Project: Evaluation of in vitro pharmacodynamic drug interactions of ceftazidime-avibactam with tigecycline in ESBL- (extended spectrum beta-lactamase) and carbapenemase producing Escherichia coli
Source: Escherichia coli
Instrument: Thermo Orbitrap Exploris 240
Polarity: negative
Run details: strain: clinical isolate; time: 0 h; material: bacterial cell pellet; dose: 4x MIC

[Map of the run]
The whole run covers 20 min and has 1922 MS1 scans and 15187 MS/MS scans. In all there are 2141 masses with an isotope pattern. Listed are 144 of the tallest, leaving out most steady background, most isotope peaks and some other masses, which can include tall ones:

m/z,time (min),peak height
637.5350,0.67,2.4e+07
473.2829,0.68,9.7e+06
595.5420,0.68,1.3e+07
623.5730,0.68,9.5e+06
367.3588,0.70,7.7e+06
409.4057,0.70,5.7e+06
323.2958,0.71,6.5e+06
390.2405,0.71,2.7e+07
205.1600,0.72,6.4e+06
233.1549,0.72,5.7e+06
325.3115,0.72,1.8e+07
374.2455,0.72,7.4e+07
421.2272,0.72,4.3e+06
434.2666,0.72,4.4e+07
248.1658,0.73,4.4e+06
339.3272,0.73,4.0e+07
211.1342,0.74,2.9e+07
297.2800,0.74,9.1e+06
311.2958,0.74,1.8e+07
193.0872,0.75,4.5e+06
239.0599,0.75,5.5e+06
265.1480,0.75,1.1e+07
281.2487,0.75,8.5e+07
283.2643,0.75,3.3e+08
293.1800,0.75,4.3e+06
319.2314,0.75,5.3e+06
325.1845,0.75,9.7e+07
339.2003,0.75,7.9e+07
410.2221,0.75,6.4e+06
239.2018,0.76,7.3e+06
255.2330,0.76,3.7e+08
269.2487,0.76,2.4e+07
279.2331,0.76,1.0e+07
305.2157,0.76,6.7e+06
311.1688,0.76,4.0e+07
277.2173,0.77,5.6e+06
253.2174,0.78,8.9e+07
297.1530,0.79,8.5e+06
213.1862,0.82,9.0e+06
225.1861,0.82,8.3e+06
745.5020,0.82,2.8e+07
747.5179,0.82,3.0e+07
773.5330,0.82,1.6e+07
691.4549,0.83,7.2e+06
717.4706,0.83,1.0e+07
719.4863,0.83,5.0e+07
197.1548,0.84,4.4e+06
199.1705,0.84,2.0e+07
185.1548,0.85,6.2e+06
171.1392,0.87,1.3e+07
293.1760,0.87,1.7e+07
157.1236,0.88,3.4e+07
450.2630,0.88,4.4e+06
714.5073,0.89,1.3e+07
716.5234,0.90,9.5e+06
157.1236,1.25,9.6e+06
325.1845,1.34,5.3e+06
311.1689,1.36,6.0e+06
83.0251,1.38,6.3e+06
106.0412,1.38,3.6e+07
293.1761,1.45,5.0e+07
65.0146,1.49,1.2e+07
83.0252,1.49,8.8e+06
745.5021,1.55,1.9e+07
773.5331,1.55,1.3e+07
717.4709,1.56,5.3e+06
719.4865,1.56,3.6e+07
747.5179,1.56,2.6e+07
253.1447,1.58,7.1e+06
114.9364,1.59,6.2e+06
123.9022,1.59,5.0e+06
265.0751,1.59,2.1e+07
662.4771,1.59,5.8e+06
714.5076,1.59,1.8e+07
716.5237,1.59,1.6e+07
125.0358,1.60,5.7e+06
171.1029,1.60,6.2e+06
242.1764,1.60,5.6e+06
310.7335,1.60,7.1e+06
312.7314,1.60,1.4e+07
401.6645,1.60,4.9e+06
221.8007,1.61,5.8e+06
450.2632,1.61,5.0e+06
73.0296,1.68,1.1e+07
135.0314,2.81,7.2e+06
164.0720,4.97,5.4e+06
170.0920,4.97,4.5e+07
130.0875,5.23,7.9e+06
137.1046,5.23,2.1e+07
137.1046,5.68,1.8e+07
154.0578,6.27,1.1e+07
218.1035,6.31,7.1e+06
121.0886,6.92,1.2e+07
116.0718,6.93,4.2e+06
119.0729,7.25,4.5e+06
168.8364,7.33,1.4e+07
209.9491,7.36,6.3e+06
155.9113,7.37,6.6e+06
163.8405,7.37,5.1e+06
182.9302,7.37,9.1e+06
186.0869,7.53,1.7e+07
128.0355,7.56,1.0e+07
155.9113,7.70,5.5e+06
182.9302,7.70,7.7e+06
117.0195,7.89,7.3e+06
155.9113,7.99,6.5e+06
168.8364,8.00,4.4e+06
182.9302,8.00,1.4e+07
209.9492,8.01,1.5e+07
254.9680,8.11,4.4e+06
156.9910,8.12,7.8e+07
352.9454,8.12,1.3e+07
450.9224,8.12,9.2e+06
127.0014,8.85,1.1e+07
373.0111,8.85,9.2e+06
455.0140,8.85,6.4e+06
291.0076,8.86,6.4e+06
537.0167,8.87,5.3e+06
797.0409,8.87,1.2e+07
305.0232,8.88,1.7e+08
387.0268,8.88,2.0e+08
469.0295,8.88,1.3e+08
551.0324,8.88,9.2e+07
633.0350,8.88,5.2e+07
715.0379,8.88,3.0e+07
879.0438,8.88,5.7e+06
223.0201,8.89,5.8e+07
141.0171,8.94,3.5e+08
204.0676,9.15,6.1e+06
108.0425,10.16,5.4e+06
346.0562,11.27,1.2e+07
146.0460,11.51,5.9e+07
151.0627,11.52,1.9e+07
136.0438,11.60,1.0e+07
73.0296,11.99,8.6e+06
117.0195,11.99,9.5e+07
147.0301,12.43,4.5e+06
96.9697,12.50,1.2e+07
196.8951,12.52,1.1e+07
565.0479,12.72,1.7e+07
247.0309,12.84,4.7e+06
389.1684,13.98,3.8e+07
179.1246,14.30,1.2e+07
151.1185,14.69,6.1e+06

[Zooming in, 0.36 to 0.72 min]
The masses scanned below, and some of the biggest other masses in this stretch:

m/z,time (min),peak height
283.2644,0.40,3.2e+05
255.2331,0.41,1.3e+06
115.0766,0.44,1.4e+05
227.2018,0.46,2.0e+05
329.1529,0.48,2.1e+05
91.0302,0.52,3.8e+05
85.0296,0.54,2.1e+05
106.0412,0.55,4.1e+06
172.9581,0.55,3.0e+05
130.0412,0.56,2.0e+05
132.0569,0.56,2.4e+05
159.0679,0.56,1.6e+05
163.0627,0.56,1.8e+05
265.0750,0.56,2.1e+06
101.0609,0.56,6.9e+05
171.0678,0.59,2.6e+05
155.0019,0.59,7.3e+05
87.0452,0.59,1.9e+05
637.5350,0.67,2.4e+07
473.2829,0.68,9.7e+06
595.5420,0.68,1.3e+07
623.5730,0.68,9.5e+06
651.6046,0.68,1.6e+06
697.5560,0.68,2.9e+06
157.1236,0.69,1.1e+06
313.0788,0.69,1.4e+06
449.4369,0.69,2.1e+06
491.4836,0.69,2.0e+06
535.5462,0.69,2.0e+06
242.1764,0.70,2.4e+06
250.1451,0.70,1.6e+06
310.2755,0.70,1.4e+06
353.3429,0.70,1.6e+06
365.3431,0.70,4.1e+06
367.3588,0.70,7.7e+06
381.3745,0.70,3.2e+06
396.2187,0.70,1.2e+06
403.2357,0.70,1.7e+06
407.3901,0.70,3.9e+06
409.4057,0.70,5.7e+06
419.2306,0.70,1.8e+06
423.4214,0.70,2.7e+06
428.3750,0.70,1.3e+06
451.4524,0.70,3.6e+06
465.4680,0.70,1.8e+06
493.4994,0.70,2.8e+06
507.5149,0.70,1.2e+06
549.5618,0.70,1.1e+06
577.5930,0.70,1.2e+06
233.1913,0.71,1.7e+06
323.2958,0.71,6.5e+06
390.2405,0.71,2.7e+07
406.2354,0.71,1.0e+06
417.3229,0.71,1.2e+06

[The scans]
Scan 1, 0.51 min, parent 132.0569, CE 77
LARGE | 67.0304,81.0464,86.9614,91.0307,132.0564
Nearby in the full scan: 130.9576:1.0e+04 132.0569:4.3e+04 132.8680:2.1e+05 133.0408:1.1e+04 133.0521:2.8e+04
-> Ion C7H6N3-, likely [M-H]- of C7H7N3; structure open. Estimated probability 0.95.
Annotated peaks:
  67.0304: C3H3N2- (loss of C4H3N)
  91.0307: C5H3N2- (loss of C2H3N)
  132.0564: precursor

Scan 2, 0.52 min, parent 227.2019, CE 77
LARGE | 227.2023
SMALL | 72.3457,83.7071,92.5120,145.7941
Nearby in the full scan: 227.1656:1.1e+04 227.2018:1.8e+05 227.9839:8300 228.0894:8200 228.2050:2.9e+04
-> Ion formula C14H27O2-; adduct and structure open. A better scan would help confirm this.

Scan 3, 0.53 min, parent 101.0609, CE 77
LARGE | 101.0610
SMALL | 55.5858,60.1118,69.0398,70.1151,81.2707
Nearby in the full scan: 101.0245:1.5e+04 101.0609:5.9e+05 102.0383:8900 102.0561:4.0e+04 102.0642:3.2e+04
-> Tentative composition C5H9O2-. A better scan would help confirm this.

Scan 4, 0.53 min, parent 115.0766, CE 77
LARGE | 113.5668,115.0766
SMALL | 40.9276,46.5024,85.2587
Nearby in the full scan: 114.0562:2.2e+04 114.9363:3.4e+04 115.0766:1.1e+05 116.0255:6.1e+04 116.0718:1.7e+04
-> Ion formula C6H11O2-; adduct and structure open. A better scan would help confirm this.

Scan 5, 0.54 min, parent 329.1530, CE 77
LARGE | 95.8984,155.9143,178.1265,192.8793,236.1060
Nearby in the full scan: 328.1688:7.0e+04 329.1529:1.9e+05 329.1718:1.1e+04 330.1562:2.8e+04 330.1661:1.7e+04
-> Tentative composition C17H26ClO4-. A better scan would help confirm this. Some main peaks are unassigned, so the spectrum may be mixed.

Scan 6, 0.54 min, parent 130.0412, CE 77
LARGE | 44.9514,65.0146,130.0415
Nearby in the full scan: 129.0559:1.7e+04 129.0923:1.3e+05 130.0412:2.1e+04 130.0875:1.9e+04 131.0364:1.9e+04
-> Ion C7H4N3-, likely [M-H]- of C7H5N3; structure open. A better scan would help confirm this. Estimated probability 0.82. The spectrum may be mixed.
Annotated peaks:
  65.0146: C3HN2- (loss of C4H3N)
  130.0415: precursor
Possible structures for C7H5N3 [M-H]- (probability):
  2-(1,3-dihydropyrrol-2-ylidene)propanedinitrile, N#CC(C#N)=C1CC=CN1, p=8%
  3-(2-methylpyrazol-3-yl)prop-2-ynenitrile, Cn1nccc1C#CC#N, p=5%
  1,4,10-triazabicyclo[5.3.0]deca-2,3,5,7,9-pentaene, C1=Cn2nccc2C=CN=1, p=3%
  none of these, p=84%

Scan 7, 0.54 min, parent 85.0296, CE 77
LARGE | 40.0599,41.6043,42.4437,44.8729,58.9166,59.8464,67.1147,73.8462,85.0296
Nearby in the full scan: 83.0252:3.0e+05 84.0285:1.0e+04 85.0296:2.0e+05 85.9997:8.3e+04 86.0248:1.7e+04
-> Tentative composition C4H5O2-. A better scan would help confirm this. Some main peaks are unassigned, so the spectrum may be mixed.

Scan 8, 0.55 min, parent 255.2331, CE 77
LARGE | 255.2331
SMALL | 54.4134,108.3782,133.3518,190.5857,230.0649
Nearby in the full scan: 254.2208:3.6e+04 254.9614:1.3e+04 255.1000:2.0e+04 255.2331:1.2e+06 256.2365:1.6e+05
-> Ion formula C16H31O2-; adduct and structure open. A better scan would help confirm this.

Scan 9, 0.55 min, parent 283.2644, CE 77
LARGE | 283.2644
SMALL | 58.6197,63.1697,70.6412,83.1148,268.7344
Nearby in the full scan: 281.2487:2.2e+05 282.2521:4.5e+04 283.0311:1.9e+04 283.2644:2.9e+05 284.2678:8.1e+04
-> Ion formula C18H35O2-; adduct and structure open. A better scan would help confirm this.

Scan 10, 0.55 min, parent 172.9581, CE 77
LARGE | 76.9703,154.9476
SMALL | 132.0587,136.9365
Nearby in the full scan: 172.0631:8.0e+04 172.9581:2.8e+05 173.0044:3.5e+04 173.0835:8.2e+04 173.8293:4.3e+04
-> Tentative composition C2H5O5S2-. A better scan would help confirm this. Estimated probability 0.70.
Annotated peaks:
  76.9703: CHO2S- (loss of CH4O3S)
  136.9365: C2HO3S2- (loss of 2 H2O)
  154.9476: C2H3O4S2- (loss of H2O)

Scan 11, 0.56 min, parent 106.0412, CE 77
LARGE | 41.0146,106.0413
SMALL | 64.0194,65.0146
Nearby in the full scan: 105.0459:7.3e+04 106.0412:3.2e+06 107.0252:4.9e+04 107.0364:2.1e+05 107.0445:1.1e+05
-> Ion formula C5H4N3-; adduct and structure open. Estimated probability 1.00.
Annotated peaks:
  64.0194: C4H2N- (loss of CH2N2)
  65.0146: C3HN2- (loss of C2H3N)
  106.0413: precursor

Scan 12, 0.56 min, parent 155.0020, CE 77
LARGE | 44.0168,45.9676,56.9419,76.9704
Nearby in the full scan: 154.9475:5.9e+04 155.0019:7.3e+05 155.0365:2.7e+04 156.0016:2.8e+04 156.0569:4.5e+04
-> Tentative composition C3H7O5S-. A better scan would help confirm this.

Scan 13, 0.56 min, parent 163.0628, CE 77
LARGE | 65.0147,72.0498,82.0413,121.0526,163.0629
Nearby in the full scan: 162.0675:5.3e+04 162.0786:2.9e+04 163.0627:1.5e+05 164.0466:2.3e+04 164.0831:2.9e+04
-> Ion C7H7N4O-, likely [M-H]- of C7H8N4O; structure open. Estimated probability 0.83.
Annotated peaks:
  65.0147: C3HN2- (loss of C4H6N2O)
  82.0413: C3H4N3- (loss of C4H3NO)
  121.0526: C5H5N4- (loss of C2H2O)
  163.0629: precursor

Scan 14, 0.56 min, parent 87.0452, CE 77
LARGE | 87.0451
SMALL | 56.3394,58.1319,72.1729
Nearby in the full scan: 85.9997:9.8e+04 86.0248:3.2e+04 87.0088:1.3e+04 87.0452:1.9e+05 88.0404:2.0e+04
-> Tentative composition C4H7O2-. A better scan would help confirm this.

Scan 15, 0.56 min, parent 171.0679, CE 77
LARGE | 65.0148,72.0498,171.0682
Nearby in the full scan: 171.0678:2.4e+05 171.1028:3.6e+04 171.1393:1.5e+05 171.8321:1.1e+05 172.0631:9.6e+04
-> Ion C9H7N4-, likely [M-H]- of C9H8N4; structure open. A better scan would help confirm this. Estimated probability 0.73.
Annotated peaks:
  65.0148: C3HN2-
  171.0682: precursor
Possible structures for C9H8N4 [M-H]- (probability):
  2-ethylpropane-1,1,3,3-tetracarbonitrile, CCC(C(C#N)C#N)C(C#N)C#N, p=12%
  2-amino-4,6-dimethylpyridine-3,5-dicarbonitrile, Cc1nc(N)c(C#N)c(C)c1C#N, p=11%
  2,2-dimethylpropane-1,1,3,3-tetracarbonitrile, CC(C)(C(C#N)C#N)C(C#N)C#N, p=5%
  CCCC(C#N)(C#N)C(C#N)C#N (in silico), p=3%
  none of these, p=69%

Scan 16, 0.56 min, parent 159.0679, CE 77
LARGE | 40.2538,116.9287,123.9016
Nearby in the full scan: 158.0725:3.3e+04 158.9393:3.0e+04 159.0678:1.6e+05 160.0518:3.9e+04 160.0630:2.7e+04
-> Tentative composition C8H7N4-. A better scan would help confirm this. Some main peaks are unassigned, so the spectrum may be mixed.

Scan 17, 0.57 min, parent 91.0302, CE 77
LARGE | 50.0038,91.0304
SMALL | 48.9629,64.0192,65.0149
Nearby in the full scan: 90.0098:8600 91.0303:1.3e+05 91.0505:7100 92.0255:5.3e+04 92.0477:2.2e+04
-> Ion C5H3N2-, likely [M-H]- of C5H4N2; structure open. Estimated probability 0.93.
Annotated peaks:
  50.0038: C3N- (loss of C2H3N)
  64.0192: C4H2N- (loss of HCN)
  65.0149: C3HN2- (loss of C2H2)
  91.0304: precursor
Possible structures for C5H4N2 [M-H]- (probability):
  Pyrrole-2-carbonitrile, N#Cc1ccc[nH]1, p=14%
  1H-pyrrole-3-carbonitrile, N#Cc1cc[nH]c1, p=6%
  none of these, p=80%

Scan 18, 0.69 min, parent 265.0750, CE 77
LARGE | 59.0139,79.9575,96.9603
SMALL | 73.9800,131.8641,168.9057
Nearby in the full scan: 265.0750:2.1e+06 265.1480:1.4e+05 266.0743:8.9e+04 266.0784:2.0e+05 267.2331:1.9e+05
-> Tentative composition C10H17O6S-. Estimated probability 0.72.
Annotated peaks:
  59.0139: C2H3O2-
  96.9603: HO4S-

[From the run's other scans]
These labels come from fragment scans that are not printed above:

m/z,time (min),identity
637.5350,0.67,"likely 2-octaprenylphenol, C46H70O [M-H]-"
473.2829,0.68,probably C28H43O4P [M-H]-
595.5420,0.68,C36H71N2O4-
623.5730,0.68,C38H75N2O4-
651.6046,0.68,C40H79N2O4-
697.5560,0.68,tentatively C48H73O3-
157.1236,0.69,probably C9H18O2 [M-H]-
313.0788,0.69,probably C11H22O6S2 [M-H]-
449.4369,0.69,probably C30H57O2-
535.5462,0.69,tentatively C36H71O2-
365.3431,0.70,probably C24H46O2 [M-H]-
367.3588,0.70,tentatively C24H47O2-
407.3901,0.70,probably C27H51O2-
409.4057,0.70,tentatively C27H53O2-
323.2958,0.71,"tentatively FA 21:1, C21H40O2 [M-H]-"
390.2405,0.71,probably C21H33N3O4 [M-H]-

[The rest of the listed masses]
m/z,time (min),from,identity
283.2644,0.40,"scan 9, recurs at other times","probably C18H35O2- (perhaps background, or a peak's tail)"
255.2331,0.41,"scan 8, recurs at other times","probably C16H31O2- (perhaps background, or a peak's tail)"
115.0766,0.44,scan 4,probably C6H11O2-
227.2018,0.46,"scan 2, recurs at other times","probably C14H27O2- (perhaps background, or a peak's tail)"
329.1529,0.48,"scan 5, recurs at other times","tentatively C17H26ClO4- (the spectrum may be mixed) (perhaps background, or a peak's tail)"
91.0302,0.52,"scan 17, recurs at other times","probably C5H4N2 [M-H]- (perhaps background, or a peak's tail)"
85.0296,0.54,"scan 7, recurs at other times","tentatively C4H5O2- (the spectrum may be mixed) (perhaps background, or a peak's tail)"
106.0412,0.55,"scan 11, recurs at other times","C5H4N3- (perhaps background, or a peak's tail)"
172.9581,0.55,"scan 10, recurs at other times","tentatively C2H5O5S2- (perhaps background, or a peak's tail)"
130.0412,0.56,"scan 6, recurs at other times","probably C7H5N3 [M-H]- (the spectrum may be mixed) (perhaps background, or a peak's tail)"
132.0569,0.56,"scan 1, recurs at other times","probably C7H7N3 [M-H]- (perhaps background, or a peak's tail)"
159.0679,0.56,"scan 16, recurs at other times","tentatively C8H7N4- (the spectrum may be mixed) (perhaps background, or a peak's tail)"
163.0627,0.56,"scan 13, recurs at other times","probably C7H8N4O [M-H]- (perhaps background, or a peak's tail)"
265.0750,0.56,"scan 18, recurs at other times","tentatively C10H17O6S- (perhaps background, or a peak's tail)"
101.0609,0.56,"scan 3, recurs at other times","tentatively C5H9O2- (perhaps background, or a peak's tail)"
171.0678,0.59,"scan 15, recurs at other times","probably C9H8N4 [M-H]- (perhaps background, or a peak's tail)"
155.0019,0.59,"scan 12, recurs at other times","tentatively C3H7O5S- (perhaps background, or a peak's tail)"
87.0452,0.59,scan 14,tentatively C4H7O2-
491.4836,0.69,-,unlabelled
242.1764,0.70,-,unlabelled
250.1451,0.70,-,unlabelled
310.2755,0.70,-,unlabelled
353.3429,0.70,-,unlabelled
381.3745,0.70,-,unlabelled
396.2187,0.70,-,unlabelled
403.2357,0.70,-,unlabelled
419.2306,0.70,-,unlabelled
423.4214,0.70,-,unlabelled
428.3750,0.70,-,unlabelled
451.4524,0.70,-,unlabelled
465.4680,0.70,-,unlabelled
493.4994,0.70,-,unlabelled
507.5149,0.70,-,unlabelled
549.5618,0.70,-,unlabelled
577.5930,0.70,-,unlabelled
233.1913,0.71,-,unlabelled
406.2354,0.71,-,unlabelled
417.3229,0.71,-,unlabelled